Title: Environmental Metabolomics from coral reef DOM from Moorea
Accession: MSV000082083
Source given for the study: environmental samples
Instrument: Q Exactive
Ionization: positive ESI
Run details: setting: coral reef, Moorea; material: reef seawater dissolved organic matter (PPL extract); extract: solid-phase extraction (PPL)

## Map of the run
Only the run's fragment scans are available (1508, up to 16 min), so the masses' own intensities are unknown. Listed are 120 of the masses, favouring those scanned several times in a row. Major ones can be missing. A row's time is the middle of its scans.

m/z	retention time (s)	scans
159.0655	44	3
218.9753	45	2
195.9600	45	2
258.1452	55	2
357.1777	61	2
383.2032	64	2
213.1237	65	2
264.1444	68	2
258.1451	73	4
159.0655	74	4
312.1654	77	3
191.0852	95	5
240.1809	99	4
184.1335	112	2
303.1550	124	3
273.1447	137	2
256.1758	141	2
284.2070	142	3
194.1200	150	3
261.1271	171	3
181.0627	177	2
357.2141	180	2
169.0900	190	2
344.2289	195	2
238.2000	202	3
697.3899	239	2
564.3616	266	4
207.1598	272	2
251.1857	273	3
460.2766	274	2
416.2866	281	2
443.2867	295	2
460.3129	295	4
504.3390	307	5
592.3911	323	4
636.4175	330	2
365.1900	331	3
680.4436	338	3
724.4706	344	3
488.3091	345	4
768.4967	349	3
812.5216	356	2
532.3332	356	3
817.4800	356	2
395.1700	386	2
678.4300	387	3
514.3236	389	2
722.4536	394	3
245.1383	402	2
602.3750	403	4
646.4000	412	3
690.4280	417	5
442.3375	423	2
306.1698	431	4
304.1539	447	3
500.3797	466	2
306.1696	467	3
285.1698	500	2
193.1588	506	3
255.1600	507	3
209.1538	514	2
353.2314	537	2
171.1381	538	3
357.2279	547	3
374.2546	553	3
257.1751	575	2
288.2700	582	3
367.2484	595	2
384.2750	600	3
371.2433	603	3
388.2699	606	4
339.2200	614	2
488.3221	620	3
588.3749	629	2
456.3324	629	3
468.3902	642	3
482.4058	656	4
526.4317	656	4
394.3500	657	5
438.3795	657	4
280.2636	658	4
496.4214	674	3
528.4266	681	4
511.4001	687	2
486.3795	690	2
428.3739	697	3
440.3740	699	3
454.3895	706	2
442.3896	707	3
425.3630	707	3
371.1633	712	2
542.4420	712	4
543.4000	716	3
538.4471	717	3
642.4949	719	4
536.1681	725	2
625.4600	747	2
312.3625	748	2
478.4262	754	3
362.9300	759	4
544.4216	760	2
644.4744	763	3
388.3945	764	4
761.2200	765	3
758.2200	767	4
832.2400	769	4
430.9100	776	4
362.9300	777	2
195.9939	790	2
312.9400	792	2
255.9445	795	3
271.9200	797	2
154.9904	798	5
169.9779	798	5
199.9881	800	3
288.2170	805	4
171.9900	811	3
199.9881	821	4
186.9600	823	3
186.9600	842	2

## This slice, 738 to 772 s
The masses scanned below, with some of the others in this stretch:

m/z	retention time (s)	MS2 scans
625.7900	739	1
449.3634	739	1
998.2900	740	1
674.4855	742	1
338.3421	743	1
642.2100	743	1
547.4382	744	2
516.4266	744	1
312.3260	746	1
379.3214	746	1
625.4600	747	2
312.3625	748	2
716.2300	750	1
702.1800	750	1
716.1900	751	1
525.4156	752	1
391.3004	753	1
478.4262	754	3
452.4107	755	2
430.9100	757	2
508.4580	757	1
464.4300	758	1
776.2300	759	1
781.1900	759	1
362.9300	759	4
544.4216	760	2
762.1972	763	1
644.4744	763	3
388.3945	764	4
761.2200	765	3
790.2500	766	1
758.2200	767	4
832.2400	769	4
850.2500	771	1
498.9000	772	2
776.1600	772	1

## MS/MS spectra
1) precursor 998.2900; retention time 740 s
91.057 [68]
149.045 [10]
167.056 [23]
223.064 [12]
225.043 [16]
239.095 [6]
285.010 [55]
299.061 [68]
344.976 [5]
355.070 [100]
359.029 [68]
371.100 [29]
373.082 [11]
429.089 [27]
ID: Reads as siloxane background ion. Confidence 0.95.

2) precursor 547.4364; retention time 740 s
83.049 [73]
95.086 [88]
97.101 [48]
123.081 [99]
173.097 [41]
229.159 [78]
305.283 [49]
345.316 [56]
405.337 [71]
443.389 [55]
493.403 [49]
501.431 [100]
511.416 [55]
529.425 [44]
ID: The ion is best explained as C34H59O5+.
Annotated peaks: 83.049 C5H7O+; 95.086 C7H11+; 97.101 C7H13+; 123.081 C8H11O+; 173.097 C12H13O+; 229.159 C16H21O+; 305.283 C21H37O+; 345.316 C24H41O+; 405.337 C26H45O3+; 443.389 C30H51O2+; 501.431 C33H57O3+ loss of CH2O2; 511.416 C34H55O3+ loss of 2 H2O; 529.425 C34H57O4+ loss of H2O

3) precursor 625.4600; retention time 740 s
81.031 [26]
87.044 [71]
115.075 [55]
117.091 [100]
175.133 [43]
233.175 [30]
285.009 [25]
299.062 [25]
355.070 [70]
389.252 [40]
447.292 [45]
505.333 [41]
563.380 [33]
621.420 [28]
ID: Fragments with one fitting formula: 117.091 C6H13O2+, 115.075 C6H11O2+, 87.044 C4H7O2+. No formula scored well. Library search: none.

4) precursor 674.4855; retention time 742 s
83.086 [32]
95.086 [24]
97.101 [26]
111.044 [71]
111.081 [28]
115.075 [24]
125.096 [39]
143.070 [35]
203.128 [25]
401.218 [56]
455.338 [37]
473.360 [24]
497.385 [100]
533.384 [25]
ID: Fragments with one fitting formula: 143.070 C7H11O3+, 125.096 C8H13O+, 115.075 C6H11O2+, 111.081 C7H11O+, 111.044 C6H7O2+, 97.101 C7H13+, 95.086 C7H11+, 83.086 C6H11+. Ranked ion formulas (unconfirmed): C33H70N3NaO7P+, score 0.34. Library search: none.

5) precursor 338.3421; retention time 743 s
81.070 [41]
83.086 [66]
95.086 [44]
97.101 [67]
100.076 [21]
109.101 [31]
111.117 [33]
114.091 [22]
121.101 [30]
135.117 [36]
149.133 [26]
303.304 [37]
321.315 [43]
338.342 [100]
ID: C22H44NO+; most likely C22H43NO as [M+H]+. No structure assigned. Confidence 0.98. Class: Fatty Acyls.
Annotated peaks: 81.070 C6H9+; 83.086 C6H11+; 95.086 C7H11+; 97.101 C7H13+; 100.076 C5H10NO+; 109.101 C8H13+; 111.117 C8H15+; 114.091 C6H12NO+; 121.101 C9H13+; 135.117 C10H15+; 149.133 C11H17+; 303.304 C22H39+ loss of H2O + NH3; 321.315 C22H41O+ loss of NH3; 338.342 C22H44NO+ (precursor)

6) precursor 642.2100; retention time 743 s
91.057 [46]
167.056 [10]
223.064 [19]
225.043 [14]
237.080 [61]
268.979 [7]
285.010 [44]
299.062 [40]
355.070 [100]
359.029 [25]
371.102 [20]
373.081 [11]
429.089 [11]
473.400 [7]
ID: Reads as siloxane background ion. Confidence 0.95.

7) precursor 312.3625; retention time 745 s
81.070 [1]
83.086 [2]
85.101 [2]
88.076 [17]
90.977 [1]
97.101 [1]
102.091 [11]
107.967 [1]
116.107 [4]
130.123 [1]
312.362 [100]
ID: Fragments with one fitting formula: 102.091 C5H12NO+, 97.101 C7H13+, 88.076 C4H10NO+, 85.101 C6H13+, 83.086 C6H11+, 81.070 C6H9+. No formula scored well. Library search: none.

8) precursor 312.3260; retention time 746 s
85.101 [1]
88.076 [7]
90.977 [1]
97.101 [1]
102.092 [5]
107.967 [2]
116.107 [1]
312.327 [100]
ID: C20H42NO+; most likely C20H41NO as [M+H]+. No structure assigned. Confidence 0.99.
Annotated peaks: 85.101 C6H13+; 88.076 C4H10NO+; 97.101 C7H13+; 102.092 C5H12NO+; 116.107 C6H14NO+; 312.327 C20H42NO+ (precursor)
Ranked candidates for C20H41NO [M+H]+: 0.22 Icosanamide, CCCCCCCCCCCCCCCCCCCC(N)=O; 0.04 N-octadecylacetamide, CCCCCCCCCCCCCCCCCCNC(C)=O; 0.74 other

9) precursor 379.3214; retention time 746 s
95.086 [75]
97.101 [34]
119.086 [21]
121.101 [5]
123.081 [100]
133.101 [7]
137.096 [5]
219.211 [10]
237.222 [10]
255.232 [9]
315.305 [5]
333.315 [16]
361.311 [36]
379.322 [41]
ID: Composition C24H43O3+; not identified further. Confidence 0.99.
Annotated peaks: 95.086 C7H11+; 97.101 C7H13+; 119.086 C9H11+; 121.101 C9H13+; 123.081 C8H11O+; 133.101 C10H13+; 137.096 C9H13O+; 219.211 C16H27+; 237.222 C16H29O+; 255.232 C16H31O2+; 315.305 C23H39+ loss of CH2O2 + H2O; 333.315 C23H41O+ loss of CH2O2; 361.311 C24H41O2+ loss of H2O; 379.322 C24H43O3+ (precursor)

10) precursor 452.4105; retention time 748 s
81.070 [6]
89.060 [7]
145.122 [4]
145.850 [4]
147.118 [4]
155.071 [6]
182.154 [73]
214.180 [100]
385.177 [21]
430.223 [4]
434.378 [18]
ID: Composition C28H54NO3+; not identified further. Confidence 0.95.
Annotated peaks: 81.070 C6H9+; 145.122 C8H17O2+; 155.071 C8H11O3+; 182.154 C11H20NO+; 214.180 C12H24NO2+

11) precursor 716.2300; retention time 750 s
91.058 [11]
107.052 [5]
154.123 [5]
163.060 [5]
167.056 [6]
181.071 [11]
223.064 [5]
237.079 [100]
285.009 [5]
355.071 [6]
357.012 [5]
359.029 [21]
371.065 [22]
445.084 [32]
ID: Reads as siloxane background ion. This scan alone may not settle the call. Confidence 0.93.

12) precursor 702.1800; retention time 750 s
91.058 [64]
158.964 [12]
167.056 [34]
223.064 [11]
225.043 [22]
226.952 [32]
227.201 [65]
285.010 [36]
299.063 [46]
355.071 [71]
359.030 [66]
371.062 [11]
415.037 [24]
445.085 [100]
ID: Reads as siloxane background ion. Confidence 0.95.

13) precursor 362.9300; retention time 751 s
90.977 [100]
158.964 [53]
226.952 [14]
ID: Reads as salt cluster ion. Confidence 0.97.

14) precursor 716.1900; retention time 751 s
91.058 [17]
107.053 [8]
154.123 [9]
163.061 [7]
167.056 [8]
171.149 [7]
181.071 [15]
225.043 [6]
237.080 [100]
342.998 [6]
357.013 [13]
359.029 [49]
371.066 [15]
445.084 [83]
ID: Fragments with one fitting formula: 171.149 C9H19N2O+, 163.061 C6H11O5+, 154.123 C9H16NO+. No formula scored well. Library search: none.

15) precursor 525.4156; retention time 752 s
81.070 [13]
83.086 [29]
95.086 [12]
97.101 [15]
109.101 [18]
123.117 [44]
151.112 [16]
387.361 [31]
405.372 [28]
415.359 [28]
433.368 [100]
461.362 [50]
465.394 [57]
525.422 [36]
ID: C31H57O6+; most likely C31H56O6 as [M+H]+. No structure assigned. Confidence 0.96. Class: Fatty Acyls.
Annotated peaks: 81.070 C6H9+; 83.086 C6H11+; 95.086 C7H11+; 97.101 C7H13+; 109.101 C8H13+; 123.117 C9H15+; 151.112 C10H15O+; 387.361 C27H47O+; 405.372 C27H49O2+; 433.368 C28H49O3+ loss of C3H8O3; 461.362 C29H49O4+; 465.394 C29H53O4+ loss of C2H4O2; 525.422 C31H57O6+ (precursor)

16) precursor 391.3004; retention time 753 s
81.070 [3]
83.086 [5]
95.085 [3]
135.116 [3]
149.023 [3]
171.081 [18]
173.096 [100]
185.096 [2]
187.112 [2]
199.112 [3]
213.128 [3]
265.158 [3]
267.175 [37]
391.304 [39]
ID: Composition C28H39O+; not identified further. Confidence 0.97.
Annotated peaks: 83.086 C6H11+; 171.081 C12H11O+; 173.096 C12H13O+; 267.175 C19H23O+; 391.304 C28H39O+ (precursor)

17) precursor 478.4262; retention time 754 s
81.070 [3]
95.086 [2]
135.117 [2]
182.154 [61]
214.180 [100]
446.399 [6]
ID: C30H56NO3+; most likely C30H55NO3 as [M+H]+. No structure assigned. Confidence 0.95.
Annotated peaks: 182.154 C11H20NO+; 214.180 C12H24NO2+; 446.399 C29H52NO2+ loss of CH4O

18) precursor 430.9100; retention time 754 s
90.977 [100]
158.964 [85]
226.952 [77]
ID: Reads as salt cluster ion. Confidence 0.80.

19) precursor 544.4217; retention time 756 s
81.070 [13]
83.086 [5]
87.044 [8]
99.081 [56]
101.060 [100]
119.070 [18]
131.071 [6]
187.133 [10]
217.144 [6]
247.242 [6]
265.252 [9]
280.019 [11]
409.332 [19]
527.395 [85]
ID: C30H58NO7+; most likely C30H54O7 as [M+NH4]+. No structure assigned. Confidence 0.97.
Annotated peaks: 81.070 C6H9+; 83.086 C6H11+; 87.044 C4H7O2+; 99.081 C6H11O+; 101.060 C5H9O2+; 119.070 C5H11O3+; 131.071 C6H11O3+; 187.133 C10H19O3+; 217.144 C11H21O4+; 247.242 C18H31+; 265.252 C18H33O+; 409.332 C25H45O4+; 527.395 C30H55O7+ loss of NH3

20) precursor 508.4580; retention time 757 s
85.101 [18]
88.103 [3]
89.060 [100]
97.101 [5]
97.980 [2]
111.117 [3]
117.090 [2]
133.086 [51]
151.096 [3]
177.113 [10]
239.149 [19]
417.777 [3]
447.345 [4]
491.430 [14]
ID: [M+NH4]+ of C28H58O6; a weak lead is 2-[2-[2-[2-(2-octadecoxyethoxy)ethoxy]ethoxy]ethoxy]ethanol, CCCCCCCCCCCCCCCCCCOCCOCCOCCOCCOCCO or something close to it. Confidence 0.59. Class: Organooxygen compounds.
Annotated peaks: 85.101 C6H13+; 97.101 C7H13+; 239.149 C10H23O6+

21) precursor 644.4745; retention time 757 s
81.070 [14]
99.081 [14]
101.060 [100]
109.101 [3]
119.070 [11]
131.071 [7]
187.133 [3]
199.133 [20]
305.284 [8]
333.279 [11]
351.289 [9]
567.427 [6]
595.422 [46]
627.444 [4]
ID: C35H66NO9+; most likely C35H62O9 as [M+NH4]+. No structure assigned. Confidence 0.97.
Annotated peaks: 81.070 C6H9+; 99.081 C6H11O+; 101.060 C5H9O2+; 119.070 C5H11O3+; 131.071 C6H11O3+; 199.133 C11H19O3+; 305.284 C21H37O+; 333.279 C22H37O2+; 351.289 C22H39O3+; 567.427 C33H59O7+ loss of C2H7NO2; 595.422 C34H59O8+

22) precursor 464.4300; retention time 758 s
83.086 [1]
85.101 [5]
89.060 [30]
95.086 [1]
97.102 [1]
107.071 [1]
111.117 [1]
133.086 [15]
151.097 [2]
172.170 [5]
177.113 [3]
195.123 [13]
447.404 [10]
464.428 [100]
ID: Losses from the precursor: NH3 to 447.404. Fragments with one fitting formula: 172.170 C10H22NO+, 151.097 C6H15O4+, 133.086 C6H13O3+, 89.060 C4H9O2+, 85.101 C6H13+. No formula scored well. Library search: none.

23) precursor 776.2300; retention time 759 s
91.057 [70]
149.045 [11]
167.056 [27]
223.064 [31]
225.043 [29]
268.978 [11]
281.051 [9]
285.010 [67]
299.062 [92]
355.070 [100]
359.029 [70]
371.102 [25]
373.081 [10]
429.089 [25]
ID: Reads as siloxane background ion. Confidence 0.95.

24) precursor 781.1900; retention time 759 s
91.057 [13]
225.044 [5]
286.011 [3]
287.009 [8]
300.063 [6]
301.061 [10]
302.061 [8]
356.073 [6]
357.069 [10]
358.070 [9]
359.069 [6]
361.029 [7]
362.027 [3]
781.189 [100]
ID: No formula scored well. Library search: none.

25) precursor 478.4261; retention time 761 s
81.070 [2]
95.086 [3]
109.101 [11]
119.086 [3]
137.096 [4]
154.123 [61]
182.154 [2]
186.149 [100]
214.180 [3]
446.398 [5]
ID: C30H56NO3+; most likely C30H55NO3 as [M+H]+. No structure assigned. Confidence 0.88.
Annotated peaks: 109.101 C8H13+; 154.123 C9H16NO+; 186.149 C10H20NO2+
Ranked candidates for C30H55NO3 [M+H]+: 0.14 CCCCCCCCC=CCCCCCCCCCC(=O)NCC1(CC(=O)OC)CCCCC1 (in silico); 0.86 other

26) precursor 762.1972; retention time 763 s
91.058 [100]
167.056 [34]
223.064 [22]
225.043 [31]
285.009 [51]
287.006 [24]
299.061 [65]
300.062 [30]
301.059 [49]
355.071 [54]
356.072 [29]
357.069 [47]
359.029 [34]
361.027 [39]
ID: No formula scored well. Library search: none.

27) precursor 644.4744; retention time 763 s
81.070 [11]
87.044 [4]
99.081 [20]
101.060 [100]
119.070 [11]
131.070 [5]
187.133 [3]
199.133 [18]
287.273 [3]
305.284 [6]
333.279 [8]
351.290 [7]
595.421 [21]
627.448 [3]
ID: C35H66NO9+; most likely C35H62O9 as [M+NH4]+. No structure assigned. Confidence 0.97.
Annotated peaks: 81.070 C6H9+; 87.044 C4H7O2+; 99.081 C6H11O+; 101.060 C5H9O2+; 119.070 C5H11O3+; 131.070 C6H11O3+; 199.133 C11H19O3+; 305.284 C21H37O+; 333.279 C22H37O2+; 351.290 C22H39O3+; 595.421 C34H59O8+

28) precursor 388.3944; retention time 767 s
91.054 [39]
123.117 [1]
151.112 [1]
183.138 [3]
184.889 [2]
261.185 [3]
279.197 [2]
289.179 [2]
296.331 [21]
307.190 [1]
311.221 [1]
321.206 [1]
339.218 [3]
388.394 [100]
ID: [M]+ of C27H50N; probably N-Benzyldimethylstearyl ammonium, CCCCCCCCCCCCCCCCCC[N+](C)(C)Cc1ccccc1 or a near isomer. Confidence 0.71. Class: Benzene and substituted derivatives.
Annotated peaks: 91.054 C7H7+; 296.331 C20H42N+ loss of C7H8; 388.394 C27H50N+ (precursor)

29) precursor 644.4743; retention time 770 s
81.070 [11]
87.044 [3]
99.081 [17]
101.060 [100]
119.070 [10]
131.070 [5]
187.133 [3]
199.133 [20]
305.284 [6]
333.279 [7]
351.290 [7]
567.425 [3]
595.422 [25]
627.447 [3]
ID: C35H66NO9+; most likely C35H62O9 as [M+NH4]+. No structure assigned. Confidence 0.97.
Annotated peaks: 81.070 C6H9+; 99.081 C6H11O+; 101.060 C5H9O2+; 119.070 C5H11O3+; 131.070 C6H11O3+; 199.133 C11H19O3+; 305.284 C21H37O+; 333.279 C22H37O2+; 351.290 C22H39O3+; 595.422 C34H59O8+

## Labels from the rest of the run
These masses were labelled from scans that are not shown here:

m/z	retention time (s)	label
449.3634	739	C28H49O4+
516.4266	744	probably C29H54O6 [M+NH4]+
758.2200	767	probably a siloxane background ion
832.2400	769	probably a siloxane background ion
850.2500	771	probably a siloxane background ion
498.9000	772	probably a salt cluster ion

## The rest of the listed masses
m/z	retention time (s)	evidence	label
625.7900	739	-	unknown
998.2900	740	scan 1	probably a siloxane background ion
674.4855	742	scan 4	unknown
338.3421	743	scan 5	probably C22H43NO [M+H]+
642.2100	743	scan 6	probably a siloxane background ion
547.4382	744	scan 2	C34H59O5+
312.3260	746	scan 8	probably C20H41NO [M+H]+
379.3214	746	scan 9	C24H43O3+
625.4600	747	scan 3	unknown
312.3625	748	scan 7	unknown
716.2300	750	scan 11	probably a siloxane background ion
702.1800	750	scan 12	probably a siloxane background ion
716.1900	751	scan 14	unknown
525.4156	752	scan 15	probably C31H56O6 [M+H]+
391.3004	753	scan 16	C28H39O+
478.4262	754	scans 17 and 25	probably C30H55NO3 [M+H]+
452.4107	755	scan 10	C28H54NO3+
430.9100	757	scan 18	probably a salt cluster ion
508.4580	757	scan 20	tentatively 2-[2-[2-[2-(2-octadecoxyethoxy)ethoxy]ethoxy]ethoxy]ethanol or an isomer, C28H58O6 [M+NH4]+, usually a lab contaminant
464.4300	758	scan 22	unknown
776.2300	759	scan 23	probably a siloxane background ion
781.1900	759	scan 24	unknown
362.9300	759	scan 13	probably a salt cluster ion
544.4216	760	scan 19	probably C30H54O7 [M+NH4]+
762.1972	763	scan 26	unknown
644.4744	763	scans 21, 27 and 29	probably C35H62O9 [M+NH4]+
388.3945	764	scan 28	likely N-Benzyldimethylstearyl ammonium or an isomer, C27H50N [M]+, usually a lab contaminant
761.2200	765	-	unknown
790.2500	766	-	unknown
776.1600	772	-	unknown